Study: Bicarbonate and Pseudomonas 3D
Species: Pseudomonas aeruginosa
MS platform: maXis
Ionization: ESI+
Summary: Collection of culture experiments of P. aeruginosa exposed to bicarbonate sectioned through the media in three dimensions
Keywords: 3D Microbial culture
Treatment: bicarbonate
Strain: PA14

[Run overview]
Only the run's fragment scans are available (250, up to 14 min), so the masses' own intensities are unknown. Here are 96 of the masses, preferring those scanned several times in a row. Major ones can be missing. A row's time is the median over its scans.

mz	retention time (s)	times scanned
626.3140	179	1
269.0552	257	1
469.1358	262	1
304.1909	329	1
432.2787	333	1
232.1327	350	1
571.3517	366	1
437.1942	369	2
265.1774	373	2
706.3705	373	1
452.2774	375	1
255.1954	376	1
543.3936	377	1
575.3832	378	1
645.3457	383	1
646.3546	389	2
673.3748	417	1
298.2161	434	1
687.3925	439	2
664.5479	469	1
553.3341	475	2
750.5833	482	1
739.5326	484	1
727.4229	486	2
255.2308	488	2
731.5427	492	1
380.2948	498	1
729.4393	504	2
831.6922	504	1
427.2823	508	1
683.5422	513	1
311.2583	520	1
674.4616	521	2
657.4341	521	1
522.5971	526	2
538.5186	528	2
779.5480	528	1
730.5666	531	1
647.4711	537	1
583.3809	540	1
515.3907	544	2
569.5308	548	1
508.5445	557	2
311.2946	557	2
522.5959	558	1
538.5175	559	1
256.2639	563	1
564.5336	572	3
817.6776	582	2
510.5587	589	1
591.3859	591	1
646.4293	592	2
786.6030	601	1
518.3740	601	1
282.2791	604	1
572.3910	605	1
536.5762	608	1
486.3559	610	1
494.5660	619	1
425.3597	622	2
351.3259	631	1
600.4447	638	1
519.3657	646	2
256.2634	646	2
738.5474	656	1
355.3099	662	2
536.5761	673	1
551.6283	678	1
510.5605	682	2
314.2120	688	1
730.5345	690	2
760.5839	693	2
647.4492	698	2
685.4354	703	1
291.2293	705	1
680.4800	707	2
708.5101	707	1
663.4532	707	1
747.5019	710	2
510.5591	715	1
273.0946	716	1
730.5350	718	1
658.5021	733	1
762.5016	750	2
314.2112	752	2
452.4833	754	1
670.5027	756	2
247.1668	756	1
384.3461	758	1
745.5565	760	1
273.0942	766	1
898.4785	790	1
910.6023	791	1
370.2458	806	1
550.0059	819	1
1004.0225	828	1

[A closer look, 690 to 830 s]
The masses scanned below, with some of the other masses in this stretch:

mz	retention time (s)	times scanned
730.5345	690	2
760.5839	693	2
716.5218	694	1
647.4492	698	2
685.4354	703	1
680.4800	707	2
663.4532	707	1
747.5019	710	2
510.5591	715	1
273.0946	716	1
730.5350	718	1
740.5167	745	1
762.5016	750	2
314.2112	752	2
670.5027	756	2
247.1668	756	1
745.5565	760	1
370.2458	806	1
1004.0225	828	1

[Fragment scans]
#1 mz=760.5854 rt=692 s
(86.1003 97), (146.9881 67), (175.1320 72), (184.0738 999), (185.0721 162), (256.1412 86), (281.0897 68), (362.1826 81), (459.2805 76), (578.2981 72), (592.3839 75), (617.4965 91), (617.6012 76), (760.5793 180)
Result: PC 34:1, C42H82NO8P, [M+H]+; phosphatidylcholine by its class-specific fragments.
Peak assignments:
  m/z 175.1320 C9H19O3+
  m/z 184.0738 C5H15NO4P+
  m/z 760.5793 C42H83NO8P+ precursor

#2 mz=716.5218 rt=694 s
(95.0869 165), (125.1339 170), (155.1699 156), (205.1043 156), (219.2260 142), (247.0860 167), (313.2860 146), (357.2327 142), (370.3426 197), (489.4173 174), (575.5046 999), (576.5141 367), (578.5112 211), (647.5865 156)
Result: Tentative composition C39H75NO8P+.
Peak assignments:
  m/z 313.2860 C23H37+
  m/z 575.5046 C37H67O4+
  m/z 576.5141 C33H71NO4P+
  m/z 578.5112 C36H68NO4+

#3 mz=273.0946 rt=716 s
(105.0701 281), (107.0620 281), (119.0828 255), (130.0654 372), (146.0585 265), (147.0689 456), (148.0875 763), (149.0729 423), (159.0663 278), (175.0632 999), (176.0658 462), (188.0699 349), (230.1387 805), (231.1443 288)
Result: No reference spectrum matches. Formula: undetermined. Small ions: 105.0701 C8H9+.

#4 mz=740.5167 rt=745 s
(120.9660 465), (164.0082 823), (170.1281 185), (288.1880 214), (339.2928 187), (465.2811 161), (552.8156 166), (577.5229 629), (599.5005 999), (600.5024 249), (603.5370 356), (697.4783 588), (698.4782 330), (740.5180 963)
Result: Probably PE 34:1, C39H76NO8P, as [M+Na]+.
Peak assignments:
  m/z 164.0082 C2H8NNaO4P+
  m/z 339.2928 C24H37N+•
  m/z 599.5005 C37H68NaO4+
  m/z 697.4783 C37H71NaO8P+
  m/z 740.5180 C39H76NNaO8P+ precursor

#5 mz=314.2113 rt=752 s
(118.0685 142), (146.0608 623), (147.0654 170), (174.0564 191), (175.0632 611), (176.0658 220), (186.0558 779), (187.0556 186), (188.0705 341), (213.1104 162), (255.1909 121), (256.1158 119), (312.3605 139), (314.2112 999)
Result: Ion formula C20H28NO2+; adduct and structure open.
Peak assignments:
  m/z 146.0608 C9H8NO+
  m/z 175.0632 C10H9NO2+•
  m/z 186.0558 C11H8NO2+
  m/z 188.0705 C11H10NO2+
  m/z 314.2112 C20H28NO2+ precursor

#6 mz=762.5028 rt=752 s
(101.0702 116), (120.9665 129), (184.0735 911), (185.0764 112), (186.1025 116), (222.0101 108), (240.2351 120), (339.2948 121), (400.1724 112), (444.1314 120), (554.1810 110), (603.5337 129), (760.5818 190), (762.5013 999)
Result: The ion is best explained as C43H73NO8P+.
Peak assignments:
  m/z 184.0735 C5H15NO4P+
  m/z 603.5337 C39H71O4+
  m/z 762.5013 C43H73NO8P+ precursor

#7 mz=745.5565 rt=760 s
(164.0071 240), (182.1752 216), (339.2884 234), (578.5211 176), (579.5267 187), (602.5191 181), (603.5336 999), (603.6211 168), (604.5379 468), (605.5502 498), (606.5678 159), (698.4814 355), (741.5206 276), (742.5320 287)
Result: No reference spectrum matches. Formula: undetermined.

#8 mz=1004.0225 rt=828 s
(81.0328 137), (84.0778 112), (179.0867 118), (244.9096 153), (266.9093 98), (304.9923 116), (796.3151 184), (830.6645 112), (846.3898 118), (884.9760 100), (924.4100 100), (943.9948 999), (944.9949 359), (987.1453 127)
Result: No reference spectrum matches. Formula: undetermined. Neutral losses: C2H4O2 to 943.9948.

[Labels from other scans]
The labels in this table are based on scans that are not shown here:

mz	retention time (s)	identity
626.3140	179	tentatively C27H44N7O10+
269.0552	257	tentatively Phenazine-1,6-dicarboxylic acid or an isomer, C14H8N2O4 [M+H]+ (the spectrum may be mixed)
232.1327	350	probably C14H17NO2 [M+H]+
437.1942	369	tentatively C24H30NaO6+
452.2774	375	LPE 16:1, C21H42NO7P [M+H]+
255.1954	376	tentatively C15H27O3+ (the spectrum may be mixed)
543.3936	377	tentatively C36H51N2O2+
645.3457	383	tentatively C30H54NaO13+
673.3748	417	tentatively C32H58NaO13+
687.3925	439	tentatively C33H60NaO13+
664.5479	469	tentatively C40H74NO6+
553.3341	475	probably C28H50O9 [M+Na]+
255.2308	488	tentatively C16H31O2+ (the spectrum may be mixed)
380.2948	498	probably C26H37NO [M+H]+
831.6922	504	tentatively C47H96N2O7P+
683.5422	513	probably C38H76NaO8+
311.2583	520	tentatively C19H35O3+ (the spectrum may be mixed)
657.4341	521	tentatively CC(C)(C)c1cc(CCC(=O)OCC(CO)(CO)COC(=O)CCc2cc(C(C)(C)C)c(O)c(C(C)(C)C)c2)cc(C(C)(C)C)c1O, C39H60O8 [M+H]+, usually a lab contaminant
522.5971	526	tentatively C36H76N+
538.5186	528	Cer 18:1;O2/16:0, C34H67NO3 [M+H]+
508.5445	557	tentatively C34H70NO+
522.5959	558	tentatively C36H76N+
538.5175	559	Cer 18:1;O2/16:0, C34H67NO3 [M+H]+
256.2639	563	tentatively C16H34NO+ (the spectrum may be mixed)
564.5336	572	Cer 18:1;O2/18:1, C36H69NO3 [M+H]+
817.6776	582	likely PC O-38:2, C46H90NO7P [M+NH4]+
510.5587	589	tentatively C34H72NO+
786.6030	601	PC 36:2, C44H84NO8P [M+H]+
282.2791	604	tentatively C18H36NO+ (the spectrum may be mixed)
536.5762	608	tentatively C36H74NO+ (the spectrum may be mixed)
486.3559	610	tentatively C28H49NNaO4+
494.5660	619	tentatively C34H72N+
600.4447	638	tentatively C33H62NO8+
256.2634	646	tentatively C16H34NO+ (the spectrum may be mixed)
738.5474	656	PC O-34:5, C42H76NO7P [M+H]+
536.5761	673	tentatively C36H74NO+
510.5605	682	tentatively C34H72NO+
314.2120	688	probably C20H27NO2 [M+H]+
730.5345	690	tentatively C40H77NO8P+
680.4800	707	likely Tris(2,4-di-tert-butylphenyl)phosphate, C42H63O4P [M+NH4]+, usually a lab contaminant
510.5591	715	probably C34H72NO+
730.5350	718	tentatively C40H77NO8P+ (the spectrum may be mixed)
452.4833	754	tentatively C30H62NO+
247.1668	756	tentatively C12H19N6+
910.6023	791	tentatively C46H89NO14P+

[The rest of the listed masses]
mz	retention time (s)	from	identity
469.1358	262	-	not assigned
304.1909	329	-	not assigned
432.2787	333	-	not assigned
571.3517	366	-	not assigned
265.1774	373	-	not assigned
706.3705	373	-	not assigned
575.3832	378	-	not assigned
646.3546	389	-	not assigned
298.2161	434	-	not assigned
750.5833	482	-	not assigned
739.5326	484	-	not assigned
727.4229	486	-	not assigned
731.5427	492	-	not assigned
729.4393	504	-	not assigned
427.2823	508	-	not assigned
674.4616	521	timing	probably [M+NH4]+ of the molecule that gives 657.4341 (C39H60O8), usually a lab contaminant
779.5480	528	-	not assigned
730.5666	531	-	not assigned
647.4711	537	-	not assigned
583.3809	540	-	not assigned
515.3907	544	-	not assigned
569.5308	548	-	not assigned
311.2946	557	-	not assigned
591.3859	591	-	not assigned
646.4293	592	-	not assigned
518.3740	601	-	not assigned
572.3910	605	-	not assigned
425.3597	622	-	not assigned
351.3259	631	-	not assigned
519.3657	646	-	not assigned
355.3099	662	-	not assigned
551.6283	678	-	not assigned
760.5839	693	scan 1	PC 34:1, C42H82NO8P [M+H]+
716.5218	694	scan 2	tentatively C39H75NO8P+
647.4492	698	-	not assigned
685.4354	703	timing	probably [M+Na]+ of the molecule that gives 680.4800 (likely Tris(2,4-di-tert-butylphenyl)phosphate), usually a lab contaminant
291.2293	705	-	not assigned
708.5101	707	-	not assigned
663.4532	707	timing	probably [M+H]+ of the molecule that gives 680.4800 (likely Tris(2,4-di-tert-butylphenyl)phosphate), usually a lab contaminant
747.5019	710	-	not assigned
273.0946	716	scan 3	not assigned
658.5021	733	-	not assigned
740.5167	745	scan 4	likely PE 34:1, C39H76NO8P [M+Na]+
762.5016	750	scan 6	C43H73NO8P+
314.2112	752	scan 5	C20H28NO2+
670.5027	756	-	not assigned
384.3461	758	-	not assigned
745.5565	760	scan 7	not assigned
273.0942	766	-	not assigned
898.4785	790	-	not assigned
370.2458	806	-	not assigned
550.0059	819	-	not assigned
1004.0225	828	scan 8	not assigned

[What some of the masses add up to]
- At 521 s, 2 masses probably come from one molecule, tentatively CC(C)(C)c1cc(CCC(=O)OCC(CO)(CO)COC(=O)CCc2cc(C(C)(C)C)c(O)c(C(C)(C)C)c2)cc(C(C)(C)C)c1O (C39H60O8), usually a lab contaminant: 657.4341 [M+H]+ and 674.4616 [M+NH4]+.
- At 707 s, 3 masses probably come from one molecule, likely Tris(2,4-di-tert-butylphenyl)phosphate (C42H63O4P), usually a lab contaminant: 680.4800 [M+NH4]+, 663.4532 [M+H]+ and 685.4354 [M+Na]+.